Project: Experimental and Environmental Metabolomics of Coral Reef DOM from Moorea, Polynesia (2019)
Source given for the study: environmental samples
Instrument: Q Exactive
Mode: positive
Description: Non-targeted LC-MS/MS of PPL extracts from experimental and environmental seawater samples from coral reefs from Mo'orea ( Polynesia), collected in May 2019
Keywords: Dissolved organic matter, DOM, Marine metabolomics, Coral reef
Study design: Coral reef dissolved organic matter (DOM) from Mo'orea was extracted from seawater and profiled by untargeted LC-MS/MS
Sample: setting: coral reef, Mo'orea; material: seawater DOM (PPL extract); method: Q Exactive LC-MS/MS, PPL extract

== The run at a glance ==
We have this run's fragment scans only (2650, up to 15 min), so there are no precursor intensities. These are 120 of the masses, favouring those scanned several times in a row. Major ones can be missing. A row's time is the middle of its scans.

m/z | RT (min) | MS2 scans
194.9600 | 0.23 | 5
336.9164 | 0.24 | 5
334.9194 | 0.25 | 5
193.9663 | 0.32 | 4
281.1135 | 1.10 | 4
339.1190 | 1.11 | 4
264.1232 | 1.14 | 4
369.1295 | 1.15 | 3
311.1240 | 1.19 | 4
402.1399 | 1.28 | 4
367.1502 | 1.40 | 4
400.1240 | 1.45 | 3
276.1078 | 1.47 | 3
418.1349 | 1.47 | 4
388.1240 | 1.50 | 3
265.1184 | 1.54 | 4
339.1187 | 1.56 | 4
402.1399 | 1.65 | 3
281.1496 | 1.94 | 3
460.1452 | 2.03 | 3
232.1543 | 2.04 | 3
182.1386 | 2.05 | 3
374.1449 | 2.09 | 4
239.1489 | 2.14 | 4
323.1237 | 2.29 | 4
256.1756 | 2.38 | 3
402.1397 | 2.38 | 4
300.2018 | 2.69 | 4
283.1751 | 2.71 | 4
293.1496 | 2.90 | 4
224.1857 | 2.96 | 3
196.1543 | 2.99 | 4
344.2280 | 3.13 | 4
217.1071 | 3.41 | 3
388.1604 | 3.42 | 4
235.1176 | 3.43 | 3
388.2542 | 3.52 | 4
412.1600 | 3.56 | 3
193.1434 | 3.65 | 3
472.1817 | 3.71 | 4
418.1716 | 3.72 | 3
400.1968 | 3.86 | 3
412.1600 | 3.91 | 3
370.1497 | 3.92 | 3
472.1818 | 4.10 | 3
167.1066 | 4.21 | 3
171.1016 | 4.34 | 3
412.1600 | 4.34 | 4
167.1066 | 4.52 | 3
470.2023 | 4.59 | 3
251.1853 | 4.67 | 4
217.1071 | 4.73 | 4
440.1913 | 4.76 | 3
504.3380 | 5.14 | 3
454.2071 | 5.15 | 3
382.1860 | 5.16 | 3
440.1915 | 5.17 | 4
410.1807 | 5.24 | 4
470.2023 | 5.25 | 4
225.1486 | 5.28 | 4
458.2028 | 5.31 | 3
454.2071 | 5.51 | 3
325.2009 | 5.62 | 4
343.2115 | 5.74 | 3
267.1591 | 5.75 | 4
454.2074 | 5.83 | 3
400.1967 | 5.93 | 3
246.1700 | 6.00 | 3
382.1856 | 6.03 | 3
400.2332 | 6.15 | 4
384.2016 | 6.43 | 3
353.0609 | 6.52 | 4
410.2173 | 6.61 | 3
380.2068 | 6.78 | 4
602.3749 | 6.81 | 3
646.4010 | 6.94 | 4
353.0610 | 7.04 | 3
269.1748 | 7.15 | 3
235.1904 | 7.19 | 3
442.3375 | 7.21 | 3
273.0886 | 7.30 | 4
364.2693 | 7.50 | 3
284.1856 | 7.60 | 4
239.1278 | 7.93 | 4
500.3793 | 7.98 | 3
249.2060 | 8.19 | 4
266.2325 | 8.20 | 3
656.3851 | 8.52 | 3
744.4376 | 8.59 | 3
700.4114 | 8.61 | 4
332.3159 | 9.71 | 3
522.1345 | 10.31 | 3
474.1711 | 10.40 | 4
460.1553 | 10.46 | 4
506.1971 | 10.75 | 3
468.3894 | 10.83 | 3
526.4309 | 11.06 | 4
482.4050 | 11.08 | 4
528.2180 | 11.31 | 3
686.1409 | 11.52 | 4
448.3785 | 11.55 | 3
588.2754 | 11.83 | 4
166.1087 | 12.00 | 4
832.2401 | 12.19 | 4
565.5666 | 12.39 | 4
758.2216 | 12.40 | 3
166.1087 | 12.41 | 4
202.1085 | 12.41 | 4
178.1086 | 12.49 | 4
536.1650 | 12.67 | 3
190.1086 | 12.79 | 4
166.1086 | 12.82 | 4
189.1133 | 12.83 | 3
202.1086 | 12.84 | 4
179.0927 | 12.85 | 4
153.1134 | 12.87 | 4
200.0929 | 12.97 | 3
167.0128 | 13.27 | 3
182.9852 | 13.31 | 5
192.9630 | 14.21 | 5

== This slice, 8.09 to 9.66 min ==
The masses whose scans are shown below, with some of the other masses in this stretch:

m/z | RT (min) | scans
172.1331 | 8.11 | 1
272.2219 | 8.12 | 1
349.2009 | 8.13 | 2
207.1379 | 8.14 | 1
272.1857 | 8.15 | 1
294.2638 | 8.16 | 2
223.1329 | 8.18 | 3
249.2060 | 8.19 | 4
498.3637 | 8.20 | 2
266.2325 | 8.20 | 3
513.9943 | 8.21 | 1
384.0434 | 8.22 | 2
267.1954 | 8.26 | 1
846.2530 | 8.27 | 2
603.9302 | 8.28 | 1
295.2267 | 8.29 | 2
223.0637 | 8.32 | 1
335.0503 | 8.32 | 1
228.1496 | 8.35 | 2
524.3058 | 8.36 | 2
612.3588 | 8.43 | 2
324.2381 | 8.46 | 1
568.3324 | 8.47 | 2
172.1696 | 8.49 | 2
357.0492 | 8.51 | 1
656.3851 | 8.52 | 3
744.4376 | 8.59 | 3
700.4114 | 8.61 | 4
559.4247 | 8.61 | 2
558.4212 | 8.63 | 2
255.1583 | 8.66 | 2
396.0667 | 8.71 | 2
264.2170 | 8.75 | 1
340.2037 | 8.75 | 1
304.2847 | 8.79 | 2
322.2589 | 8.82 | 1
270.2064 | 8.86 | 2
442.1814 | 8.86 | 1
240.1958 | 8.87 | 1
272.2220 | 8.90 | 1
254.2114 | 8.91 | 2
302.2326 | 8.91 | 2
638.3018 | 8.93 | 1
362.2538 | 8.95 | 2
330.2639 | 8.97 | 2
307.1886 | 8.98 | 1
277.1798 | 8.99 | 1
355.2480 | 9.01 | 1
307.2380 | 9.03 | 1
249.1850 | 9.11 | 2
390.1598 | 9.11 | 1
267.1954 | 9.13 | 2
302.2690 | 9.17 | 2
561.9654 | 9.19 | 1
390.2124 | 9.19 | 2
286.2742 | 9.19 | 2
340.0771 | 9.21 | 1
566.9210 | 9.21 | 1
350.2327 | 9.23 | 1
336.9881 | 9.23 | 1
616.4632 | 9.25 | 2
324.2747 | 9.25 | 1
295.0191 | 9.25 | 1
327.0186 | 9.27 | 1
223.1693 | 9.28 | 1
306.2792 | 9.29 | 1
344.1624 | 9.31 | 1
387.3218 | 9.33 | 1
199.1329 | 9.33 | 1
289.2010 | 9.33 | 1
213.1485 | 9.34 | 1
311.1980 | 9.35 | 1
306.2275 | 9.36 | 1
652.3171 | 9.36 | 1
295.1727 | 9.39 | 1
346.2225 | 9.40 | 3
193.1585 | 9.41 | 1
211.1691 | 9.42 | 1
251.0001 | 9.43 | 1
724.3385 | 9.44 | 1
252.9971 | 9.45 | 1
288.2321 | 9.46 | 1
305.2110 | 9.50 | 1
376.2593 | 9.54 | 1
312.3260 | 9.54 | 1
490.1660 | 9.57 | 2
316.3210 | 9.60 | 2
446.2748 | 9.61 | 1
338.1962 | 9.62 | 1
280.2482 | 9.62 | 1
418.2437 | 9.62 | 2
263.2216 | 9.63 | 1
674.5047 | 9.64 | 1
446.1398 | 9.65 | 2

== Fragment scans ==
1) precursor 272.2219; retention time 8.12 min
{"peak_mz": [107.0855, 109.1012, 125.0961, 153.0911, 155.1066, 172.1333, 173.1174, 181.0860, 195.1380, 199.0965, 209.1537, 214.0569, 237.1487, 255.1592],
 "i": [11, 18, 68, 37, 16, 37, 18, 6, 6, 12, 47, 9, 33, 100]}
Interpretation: Ion formula C15H30NO3+; adduct and structure open.

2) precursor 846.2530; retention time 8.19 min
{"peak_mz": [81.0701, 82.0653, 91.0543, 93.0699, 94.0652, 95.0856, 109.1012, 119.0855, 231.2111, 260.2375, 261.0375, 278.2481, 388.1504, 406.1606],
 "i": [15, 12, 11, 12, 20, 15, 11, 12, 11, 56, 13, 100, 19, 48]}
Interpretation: Low-mass fragments fit 119.0855 C9H11+, 95.0856 C7H11+, 94.0652 C6H8N+, 82.0653 C5H8N+, 81.0701 C6H9+.

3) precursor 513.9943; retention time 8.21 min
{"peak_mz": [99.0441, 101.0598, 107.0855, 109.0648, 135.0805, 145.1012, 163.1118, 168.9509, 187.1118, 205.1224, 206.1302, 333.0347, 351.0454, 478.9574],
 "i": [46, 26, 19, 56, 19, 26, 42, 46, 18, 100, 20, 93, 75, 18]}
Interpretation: Losses from the precursor: H2O + NH3 to 478.9574. Low-mass fragments fit 163.1118 C11H15O+, 145.1012 C11H13+, 109.0648 C7H9O+, 101.0598 C5H9O2+, 99.0441 C5H7O2+.

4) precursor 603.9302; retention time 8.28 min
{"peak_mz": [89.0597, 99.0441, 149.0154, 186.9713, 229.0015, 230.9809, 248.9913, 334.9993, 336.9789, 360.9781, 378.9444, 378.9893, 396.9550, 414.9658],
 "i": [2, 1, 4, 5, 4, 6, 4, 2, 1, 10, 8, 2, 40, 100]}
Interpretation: Likely inorganic or metal-containing ion.

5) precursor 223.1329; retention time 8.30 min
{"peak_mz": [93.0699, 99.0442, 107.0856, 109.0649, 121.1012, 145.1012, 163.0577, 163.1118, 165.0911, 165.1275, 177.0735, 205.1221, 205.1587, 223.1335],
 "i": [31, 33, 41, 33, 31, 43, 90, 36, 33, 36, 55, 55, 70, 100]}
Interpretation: Losses from the precursor: H2O to 205.1221, C2H4O2 to 163.1118. Likely formula C13H18O3 ([M+H]+, ion C13H19O3+).

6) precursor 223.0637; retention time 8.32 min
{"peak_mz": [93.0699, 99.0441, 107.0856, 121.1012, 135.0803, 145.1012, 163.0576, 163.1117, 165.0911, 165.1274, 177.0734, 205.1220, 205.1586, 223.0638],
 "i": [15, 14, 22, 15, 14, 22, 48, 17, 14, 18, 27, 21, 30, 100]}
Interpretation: Low-mass fragments fit 135.0803 C9H11O+, 107.0856 C8H11+, 99.0441 C5H7O2+, 93.0699 C7H9+.

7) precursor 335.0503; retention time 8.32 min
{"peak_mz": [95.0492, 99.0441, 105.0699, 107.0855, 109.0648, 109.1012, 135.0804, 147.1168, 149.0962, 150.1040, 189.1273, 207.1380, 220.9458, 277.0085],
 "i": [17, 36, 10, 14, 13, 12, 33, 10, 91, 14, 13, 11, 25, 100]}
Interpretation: Low-mass fragments fit 109.1012 C8H13+, 109.0648 C7H9O+, 107.0855 C8H11+, 99.0441 C5H7O2+, 95.0492 C6H7O+. Ranked ion formulas (unconfirmed): C17H16ClO3S+, score 0.24.

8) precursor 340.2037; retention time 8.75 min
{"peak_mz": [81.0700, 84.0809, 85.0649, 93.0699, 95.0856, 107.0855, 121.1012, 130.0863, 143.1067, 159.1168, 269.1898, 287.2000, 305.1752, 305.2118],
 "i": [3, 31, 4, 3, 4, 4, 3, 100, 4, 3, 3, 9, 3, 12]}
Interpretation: Low-mass fragments fit 130.0863 C6H12NO2+, 84.0809 C5H10N+. Often a marker: 84.0809 (lysine or pipecolate immonium); isomers are possible. Ranked ion formulas (unconfirmed): C19H31ClNO2+, score 0.10.

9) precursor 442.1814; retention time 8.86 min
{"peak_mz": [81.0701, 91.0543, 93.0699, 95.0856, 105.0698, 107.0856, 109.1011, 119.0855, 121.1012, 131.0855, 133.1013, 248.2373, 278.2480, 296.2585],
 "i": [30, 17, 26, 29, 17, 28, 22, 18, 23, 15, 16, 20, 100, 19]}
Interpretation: Low-mass fragments fit 121.1012 C9H13+, 107.0856 C8H11+, 95.0856 C7H11+, 93.0699 C7H9+, 81.0701 C6H9+.

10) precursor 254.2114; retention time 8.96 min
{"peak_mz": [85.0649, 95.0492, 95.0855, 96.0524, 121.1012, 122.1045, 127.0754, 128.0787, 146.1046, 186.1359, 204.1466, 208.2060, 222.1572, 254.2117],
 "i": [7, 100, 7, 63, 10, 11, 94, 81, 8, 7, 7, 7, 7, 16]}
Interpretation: Likely formula C15H24O2 ([M+NH4]+, ion C15H28NO2+). This scan alone may not settle the call.
Structure candidates for C15H24O2 [M+NH4]+, most likely first:
  25% farnesoic acid, CC(C)=CCCC(C)=CCCC(C)=CC(=O)O
  75% something else

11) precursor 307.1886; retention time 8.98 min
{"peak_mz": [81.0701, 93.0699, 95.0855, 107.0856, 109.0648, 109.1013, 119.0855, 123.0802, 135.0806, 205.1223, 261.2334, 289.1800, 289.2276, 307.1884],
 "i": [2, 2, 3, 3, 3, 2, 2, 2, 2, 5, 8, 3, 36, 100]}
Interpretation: Fragments: 205.1223 C13H17O2+, 109.0648 C7H9O+, 107.0856 C8H11+, 95.0855 C7H11+. Ion formula probably C16H28NaO4+.

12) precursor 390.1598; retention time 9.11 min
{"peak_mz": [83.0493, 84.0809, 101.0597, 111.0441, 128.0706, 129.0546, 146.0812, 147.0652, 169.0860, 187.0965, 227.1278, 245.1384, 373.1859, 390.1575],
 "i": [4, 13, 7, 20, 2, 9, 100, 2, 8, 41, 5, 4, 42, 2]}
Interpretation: Low-mass fragments fit 169.0860 C9H13O3+, 146.0812 C6H12NO3+, 129.0546 C6H9O3+, 111.0441 C6H7O2+, 84.0809 C5H10N+.

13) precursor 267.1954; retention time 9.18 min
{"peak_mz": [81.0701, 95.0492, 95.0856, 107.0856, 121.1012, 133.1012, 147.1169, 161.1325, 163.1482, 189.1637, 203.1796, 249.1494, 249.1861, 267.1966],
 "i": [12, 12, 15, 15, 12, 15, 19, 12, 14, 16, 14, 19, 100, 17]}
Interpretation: Losses from the precursor: H2O to 249.1861, CH2O2 + H2O to 203.1796. Likely formula C16H26O3 ([M+H]+, ion C16H27O3+).

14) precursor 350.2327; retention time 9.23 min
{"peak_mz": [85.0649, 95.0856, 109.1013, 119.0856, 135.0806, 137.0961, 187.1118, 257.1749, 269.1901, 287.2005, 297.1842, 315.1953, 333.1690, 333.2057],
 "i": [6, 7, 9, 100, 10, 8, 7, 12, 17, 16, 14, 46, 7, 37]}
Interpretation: Fragments: 315.1953 C20H27O3+, 119.0856 C9H11+. Likely formula C20H28O4 ([M+NH4]+, ion C20H32NO4+).

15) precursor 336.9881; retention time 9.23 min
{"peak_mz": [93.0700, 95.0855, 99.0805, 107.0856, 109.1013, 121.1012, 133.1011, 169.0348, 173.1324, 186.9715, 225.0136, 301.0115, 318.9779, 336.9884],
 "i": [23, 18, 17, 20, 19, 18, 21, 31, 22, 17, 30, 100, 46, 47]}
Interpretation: Losses from the precursor: H2O to 318.9779, HCl to 301.0115. Low-mass fragments fit 133.1011 C10H13+, 109.1013 C8H13+, 107.0856 C8H11+, 95.0855 C7H11+, 93.0700 C7H9+.

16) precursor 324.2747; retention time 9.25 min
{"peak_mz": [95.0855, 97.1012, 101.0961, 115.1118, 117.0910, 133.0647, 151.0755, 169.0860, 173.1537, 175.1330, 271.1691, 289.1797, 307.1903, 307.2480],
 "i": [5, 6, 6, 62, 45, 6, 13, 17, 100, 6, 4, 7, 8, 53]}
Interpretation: Fragments: 307.2480 C16H35O5+, 175.1330 C9H19O3+, 173.1537 C10H21O2+, 117.0910 C6H13O2+, 115.1118 C7H15O+, 97.1012 C7H13+. Likely formula C16H34O5 ([M+NH4]+, ion C16H38NO5+).
Structure candidates for C16H34O5 [M+NH4]+, most likely first:
  45% CCCCOCC(C)OCC(C)OCC(C)OCC(C)O
  16% 3-[3-[3-(3-butoxypropoxy)propoxy]propoxy]propan-1-ol, CCCCOCCCOCCCOCCCOCCCO
  4% 2-[2-[2-(2-butoxypropoxy)propoxy]propoxy]propan-1-ol, CCCCOC(C)COC(C)COC(C)COC(C)CO
  35% something else

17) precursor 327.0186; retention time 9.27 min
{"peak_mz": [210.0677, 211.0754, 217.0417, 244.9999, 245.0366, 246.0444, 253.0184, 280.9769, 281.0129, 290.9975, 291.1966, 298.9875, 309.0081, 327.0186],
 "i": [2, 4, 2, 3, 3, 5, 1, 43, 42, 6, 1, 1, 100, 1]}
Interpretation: Likely formula C15H12Cl2O4 ([M+H]+, ion C15H13Cl2O4+).

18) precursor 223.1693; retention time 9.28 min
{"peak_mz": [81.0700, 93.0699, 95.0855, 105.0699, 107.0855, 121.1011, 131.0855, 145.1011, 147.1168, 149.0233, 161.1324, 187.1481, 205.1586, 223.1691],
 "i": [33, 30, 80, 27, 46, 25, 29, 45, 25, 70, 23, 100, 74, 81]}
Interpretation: Ion formula C14H23O2+; adduct and structure open.

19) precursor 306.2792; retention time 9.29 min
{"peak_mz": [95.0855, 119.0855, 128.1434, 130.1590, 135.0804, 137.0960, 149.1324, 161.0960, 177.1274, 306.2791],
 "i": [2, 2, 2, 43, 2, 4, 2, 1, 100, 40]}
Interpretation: Likely formula C20H35NO ([M+H]+, ion C20H36NO+).
Structure candidates for C20H35NO [M+H]+, most likely first:
  34% 2-tert-butyl-6-[(dibutylamino)methyl]-4-methylphenol, CCCCN(CCCC)Cc1cc(C)cc(C(C)(C)C)c1O
  4% 2-tert-butyl-4-[(dibutylamino)methyl]-6-methylphenol, CCCCN(CCCC)Cc1cc(C)c(O)c(C(C)(C)C)c1
  62% something else

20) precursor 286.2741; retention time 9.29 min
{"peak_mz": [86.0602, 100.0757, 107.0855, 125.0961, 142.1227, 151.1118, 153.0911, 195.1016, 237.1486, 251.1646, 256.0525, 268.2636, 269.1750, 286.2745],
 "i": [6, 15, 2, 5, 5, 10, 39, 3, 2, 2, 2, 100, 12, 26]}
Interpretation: Likely formula C17H35NO2 ([M+H]+, ion C17H36NO2+).

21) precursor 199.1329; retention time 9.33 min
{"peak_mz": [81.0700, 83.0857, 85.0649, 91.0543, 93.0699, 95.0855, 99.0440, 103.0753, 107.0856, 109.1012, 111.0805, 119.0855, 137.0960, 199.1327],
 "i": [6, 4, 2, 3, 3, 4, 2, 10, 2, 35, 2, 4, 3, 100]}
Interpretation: Assigned product ions: 119.0855 C9H11+, 109.1012 C8H13+, 103.0753 C5H11O2+, 95.0855 C7H11+, 83.0857 C6H11+, 81.0700 C6H9+. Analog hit: FA 9:2 | [M+H]+ | delta +44.0262 | +C2H4O. Formula C11H18O3, [M+H]+. The formula is firmer than the structure.

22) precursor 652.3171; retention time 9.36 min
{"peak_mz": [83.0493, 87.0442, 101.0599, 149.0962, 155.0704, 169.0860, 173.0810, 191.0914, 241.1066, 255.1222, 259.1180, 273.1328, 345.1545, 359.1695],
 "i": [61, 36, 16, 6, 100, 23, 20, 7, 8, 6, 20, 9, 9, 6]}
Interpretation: Likely formula C29H46O15 ([M+NH4]+, ion C29H50NO15+).

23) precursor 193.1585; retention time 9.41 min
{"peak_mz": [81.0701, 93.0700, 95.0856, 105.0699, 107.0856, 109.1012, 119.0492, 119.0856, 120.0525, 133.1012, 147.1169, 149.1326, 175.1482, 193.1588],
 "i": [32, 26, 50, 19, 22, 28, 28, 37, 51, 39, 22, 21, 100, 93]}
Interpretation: Ion formula C13H21O+; adduct and structure open. May be an in-source fragment.

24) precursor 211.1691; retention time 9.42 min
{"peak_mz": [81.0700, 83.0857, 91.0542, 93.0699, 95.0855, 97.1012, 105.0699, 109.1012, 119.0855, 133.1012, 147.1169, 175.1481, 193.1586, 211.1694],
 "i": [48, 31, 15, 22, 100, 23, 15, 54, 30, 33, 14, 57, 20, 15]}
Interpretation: Losses from the precursor: H2O to 193.1586, 2 H2O to 175.1481. Likely the lipid FA 13:1;O (C13H24O3, [M+H-H2O]+).

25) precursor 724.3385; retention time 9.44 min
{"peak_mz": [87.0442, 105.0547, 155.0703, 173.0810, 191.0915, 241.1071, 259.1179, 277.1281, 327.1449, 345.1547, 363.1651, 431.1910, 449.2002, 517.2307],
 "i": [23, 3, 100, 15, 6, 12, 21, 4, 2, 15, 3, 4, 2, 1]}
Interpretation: Peaks explained: 345.1547 C16H25O8+, 259.1179 C12H19O6+, 241.1071 C12H17O5+, 173.0810 C8H13O4+, 155.0703 C8H11O3+, 87.0442 C4H7O2+. Likely formula C32H50O17 ([M+NH4]+, ion C32H54NO17+).
Structure candidates for C32H50O17 [M+NH4]+, most likely first:
  24% CC(O)CC(=O)OC(C)CC(=O)OC(C)CC(=O)OC(C)CC(=O)OC(C)CC(=O)OC(C)CC(=O)OC(C)CC(=O)OC(C)CC(=O)O (in silico)
  76% something else

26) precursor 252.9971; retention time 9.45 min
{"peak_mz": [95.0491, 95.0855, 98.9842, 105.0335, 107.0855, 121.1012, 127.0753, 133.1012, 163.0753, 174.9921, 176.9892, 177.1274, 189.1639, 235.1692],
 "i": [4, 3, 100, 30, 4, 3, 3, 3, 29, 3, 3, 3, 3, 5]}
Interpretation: Ion formula probably C6H14Cl2O4P+. What was isolated is the M+2 isotope of that ion.

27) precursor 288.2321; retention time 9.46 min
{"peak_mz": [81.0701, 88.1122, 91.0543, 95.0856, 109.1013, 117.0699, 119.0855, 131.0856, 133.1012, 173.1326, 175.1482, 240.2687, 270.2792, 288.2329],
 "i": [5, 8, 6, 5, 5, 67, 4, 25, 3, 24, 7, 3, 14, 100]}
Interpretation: Likely formula C19H29NO ([M+H]+, ion C19H30NO+).

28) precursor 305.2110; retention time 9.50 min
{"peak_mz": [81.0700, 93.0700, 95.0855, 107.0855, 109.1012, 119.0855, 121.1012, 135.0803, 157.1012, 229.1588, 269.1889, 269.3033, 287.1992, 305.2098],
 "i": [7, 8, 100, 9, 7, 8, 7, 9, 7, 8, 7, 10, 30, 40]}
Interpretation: Ion formula C19H29O3+; adduct and structure open.

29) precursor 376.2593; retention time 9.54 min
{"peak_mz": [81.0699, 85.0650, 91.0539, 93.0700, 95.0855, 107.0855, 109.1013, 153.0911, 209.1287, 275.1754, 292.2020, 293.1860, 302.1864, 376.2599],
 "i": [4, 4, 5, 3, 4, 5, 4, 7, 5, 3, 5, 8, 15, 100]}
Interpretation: Ion formula probably C21H34N3O3+.
Structure candidates, most likely first:
  18% 16-[(aminocarbonyl)hydrazono]stachan-18-oic acid, CC12CCC3C(CCC4C(C)(C(=O)O)CCCC34C)(CC1=NNC(N)=O)C2 as [M+H]+
  3% CC(=O)OC1CCC2C3CCC4c5nonc5CCC4(C)C3CCC12C as [M+NH4]+
  79% something else

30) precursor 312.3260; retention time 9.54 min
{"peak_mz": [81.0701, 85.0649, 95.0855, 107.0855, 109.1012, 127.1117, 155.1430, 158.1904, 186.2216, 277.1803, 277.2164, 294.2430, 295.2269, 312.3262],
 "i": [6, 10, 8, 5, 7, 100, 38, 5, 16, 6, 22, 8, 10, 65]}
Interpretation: Assigned ions: 155.1430 C10H19O+, 127.1117 C8H15O+. Ion formula C20H42NO+; adduct and structure open.

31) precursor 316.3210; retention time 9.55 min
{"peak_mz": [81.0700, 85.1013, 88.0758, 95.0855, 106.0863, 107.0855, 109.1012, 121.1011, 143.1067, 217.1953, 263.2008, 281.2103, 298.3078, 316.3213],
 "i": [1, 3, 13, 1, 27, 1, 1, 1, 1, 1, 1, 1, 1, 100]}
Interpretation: Fragment formulas: 95.0855 C7H11+, 85.1013 C6H13+, 81.0700 C6H9+. Ion formula C19H42NO2+; adduct and structure open.

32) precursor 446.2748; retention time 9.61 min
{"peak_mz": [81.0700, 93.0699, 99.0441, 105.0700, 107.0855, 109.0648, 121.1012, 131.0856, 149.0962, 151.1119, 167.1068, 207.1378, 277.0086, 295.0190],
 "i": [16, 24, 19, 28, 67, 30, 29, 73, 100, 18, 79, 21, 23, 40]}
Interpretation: Likely formula C22H36O8 ([M+NH4]+, ion C22H40NO8+).

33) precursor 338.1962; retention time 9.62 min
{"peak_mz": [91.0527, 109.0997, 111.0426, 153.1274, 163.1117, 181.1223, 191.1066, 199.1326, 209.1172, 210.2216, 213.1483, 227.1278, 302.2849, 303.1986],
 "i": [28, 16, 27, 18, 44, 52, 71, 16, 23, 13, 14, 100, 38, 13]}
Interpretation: Likely formula C18H24O5 ([M+NH4]+, ion C18H28NO5+).

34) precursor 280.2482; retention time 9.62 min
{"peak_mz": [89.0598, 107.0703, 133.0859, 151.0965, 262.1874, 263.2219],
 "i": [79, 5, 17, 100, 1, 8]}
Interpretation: Likely formula C14H30O4 ([M+NH4]+, ion C14H34NO4+).
Structure candidates for C14H30O4 [M+NH4]+, most likely first:
  43% 2-[2-(2-octoxyethoxy)ethoxy]ethanol, CCCCCCCCOCCOCCOCCO
  57% something else

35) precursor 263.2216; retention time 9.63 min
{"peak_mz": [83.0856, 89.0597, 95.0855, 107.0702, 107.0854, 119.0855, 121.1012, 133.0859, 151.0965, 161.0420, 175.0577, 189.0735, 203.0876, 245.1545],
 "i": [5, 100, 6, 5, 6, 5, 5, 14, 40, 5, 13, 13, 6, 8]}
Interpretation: Appears at about the same time as scan 34, and together they fit one molecule, C14H30O4, as [M+NH4]+ there and [M+H]+ here. Peaks explained: 151.0965 C6H15O4+, 95.0855 C7H11+. Tentatively 2-[2-(2-octoxyethoxy)ethoxy]ethanol, CCCCCCCCOCCOCCOCCO or a related isomer (C14H30O4, [M+H]+).
Structure candidates for C14H30O4 [M+H]+, most likely first:
  14% 2-[2-(2-octoxyethoxy)ethoxy]ethanol, CCCCCCCCOCCOCCOCCO
  86% something else

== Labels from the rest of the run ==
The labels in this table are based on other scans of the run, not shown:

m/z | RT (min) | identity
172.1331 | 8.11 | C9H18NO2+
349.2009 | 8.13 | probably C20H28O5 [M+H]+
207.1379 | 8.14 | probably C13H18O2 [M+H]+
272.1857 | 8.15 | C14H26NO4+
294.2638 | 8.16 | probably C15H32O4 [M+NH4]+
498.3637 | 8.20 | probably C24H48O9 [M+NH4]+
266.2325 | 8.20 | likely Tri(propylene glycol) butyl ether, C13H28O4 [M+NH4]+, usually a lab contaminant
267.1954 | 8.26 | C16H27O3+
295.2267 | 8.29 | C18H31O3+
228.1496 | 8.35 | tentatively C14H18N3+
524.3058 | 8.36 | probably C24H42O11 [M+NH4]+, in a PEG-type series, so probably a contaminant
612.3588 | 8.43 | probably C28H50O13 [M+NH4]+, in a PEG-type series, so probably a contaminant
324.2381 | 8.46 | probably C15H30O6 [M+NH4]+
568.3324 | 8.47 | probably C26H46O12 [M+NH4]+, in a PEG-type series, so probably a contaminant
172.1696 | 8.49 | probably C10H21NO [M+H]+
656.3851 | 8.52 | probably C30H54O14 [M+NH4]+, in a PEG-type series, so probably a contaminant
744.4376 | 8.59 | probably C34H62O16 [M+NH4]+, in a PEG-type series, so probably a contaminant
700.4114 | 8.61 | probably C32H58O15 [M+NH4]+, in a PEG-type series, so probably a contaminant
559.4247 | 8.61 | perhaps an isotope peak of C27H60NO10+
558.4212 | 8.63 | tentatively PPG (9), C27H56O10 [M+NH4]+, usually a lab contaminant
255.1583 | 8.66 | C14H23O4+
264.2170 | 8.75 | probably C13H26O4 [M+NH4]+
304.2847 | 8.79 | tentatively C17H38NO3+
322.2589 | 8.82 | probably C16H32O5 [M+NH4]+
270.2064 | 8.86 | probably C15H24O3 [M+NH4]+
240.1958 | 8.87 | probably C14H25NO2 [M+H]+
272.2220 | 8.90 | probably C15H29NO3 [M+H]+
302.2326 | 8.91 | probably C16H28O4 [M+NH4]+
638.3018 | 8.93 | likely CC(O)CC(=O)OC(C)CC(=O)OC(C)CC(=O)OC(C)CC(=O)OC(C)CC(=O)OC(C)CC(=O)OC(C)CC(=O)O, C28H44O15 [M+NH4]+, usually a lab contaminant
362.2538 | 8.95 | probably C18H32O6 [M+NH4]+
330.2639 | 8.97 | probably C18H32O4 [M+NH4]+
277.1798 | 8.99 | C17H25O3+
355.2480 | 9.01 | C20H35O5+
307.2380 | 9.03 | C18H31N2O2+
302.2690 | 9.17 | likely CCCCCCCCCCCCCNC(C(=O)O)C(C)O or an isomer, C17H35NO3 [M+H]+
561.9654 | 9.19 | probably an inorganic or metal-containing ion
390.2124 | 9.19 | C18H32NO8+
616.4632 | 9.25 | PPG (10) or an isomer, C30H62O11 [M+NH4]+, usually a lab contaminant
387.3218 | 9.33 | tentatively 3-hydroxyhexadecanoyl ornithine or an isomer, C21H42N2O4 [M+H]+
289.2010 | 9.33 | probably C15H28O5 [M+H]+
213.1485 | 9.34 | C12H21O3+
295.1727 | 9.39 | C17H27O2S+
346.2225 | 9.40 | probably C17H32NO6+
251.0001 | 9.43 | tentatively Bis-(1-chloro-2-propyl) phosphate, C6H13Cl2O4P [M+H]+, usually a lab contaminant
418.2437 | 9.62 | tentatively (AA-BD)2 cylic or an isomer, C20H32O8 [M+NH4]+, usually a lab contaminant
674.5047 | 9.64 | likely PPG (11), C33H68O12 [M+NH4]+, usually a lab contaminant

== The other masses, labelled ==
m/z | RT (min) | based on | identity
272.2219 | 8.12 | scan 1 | C15H30NO3+
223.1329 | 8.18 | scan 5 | probably C13H18O3 [M+H]+
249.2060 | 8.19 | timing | probably [M+H]+ of the molecule that gives 266.2325 (likely Tri(propylene glycol) butyl ether), usually a lab contaminant
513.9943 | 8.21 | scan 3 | not assigned
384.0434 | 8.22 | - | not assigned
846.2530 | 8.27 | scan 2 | not assigned
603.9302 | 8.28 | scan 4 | probably an inorganic or metal-containing ion
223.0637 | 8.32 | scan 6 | not assigned
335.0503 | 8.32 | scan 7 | not assigned
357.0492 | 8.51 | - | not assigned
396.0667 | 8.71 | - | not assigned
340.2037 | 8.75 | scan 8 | not assigned
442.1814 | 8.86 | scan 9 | not assigned
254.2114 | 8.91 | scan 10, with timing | probably [M+H-H2O]+ of the molecule that gives 272.2220 (C15H29NO3)
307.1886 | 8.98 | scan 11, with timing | probably [M+Na]+ of the molecule that gives 302.2326 (C16H28O4)
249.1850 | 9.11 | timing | probably [M+H-H2O]+ of the molecule that gives 267.1954 (C16H26O3)
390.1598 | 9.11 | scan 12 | not assigned
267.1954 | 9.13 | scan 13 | probably C16H26O3 [M+H]+
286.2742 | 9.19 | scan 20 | probably C17H35NO2 [M+H]+
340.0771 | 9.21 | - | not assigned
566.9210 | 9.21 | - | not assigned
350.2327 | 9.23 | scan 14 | probably C20H28O4 [M+NH4]+
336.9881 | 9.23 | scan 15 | not assigned
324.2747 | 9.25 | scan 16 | probably C16H34O5 [M+NH4]+
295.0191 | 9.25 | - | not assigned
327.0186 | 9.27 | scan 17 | probably C15H12Cl2O4 [M+H]+
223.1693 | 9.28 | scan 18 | C14H23O2+
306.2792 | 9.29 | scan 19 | probably C20H35NO [M+H]+
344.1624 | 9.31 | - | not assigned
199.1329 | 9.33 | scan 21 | probably C11H18O3 [M+H]+
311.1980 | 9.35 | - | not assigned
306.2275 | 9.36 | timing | probably [M+NH4]+ of the molecule that gives 289.2010 (C15H28O5)
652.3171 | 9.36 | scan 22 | probably C29H46O15 [M+NH4]+
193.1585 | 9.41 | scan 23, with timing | probably [M+H-2H2O]+ of the molecule that gives 211.1691 (likely FA 13:1;O)
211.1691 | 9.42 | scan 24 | likely FA 13:1;O, C13H24O3 [M+H-H2O]+
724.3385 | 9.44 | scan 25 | probably C32H50O17 [M+NH4]+
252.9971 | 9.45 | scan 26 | perhaps an isotope peak of C6H14Cl2O4P+
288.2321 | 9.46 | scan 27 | probably C19H29NO [M+H]+
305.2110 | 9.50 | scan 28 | C19H29O3+
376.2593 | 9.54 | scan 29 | tentatively C21H34N3O3+
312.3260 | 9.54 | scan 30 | C20H42NO+
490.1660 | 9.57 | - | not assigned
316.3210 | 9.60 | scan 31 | C19H42NO2+
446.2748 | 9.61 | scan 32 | probably C22H36O8 [M+NH4]+
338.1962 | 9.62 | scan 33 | probably C18H24O5 [M+NH4]+
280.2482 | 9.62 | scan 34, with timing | probably [M+NH4]+ of the molecule that gives 263.2216 (tentatively 2-[2-(2-octoxyethoxy)ethoxy]ethanol or an isomer), usually a lab contaminant
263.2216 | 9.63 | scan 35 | tentatively 2-[2-(2-octoxyethoxy)ethoxy]ethanol or an isomer, C14H30O4 [M+H]+, usually a lab contaminant
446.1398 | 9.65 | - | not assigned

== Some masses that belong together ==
- At 8.20 min, 2 masses probably come from one molecule, likely Tri(propylene glycol) butyl ether (C13H28O4), usually a lab contaminant: 266.2325 [M+NH4]+ and 249.2060 [M+H]+.
- At 8.90 min, 2 masses probably come from one molecule, C15H29NO3: 272.2220 [M+H]+ and 254.2114 [M+H-H2O]+.
- At 8.91 min, 2 masses probably come from one molecule, C16H28O4: 302.2326 [M+NH4]+ and 307.1886 [M+Na]+.
- At 9.13 min, 2 masses probably come from one molecule, C16H26O3: 267.1954 [M+H]+ and 249.1850 [M+H-H2O]+.
- At 9.33 min, 2 masses probably come from one molecule, C15H28O5: 289.2010 [M+H]+ and 306.2275 [M+NH4]+.
- At 9.42 min, 2 masses probably come from one molecule, likely FA 13:1;O (C13H24O3): 211.1691 [M+H-H2O]+ and 193.1585 [M+H-2H2O]+.
- At 9.63 min, 2 masses probably come from one molecule, tentatively 2-[2-(2-octoxyethoxy)ethoxy]ethanol or an isomer (C14H30O4), usually a lab contaminant: 263.2216 [M+H]+ and 280.2482 [M+NH4]+.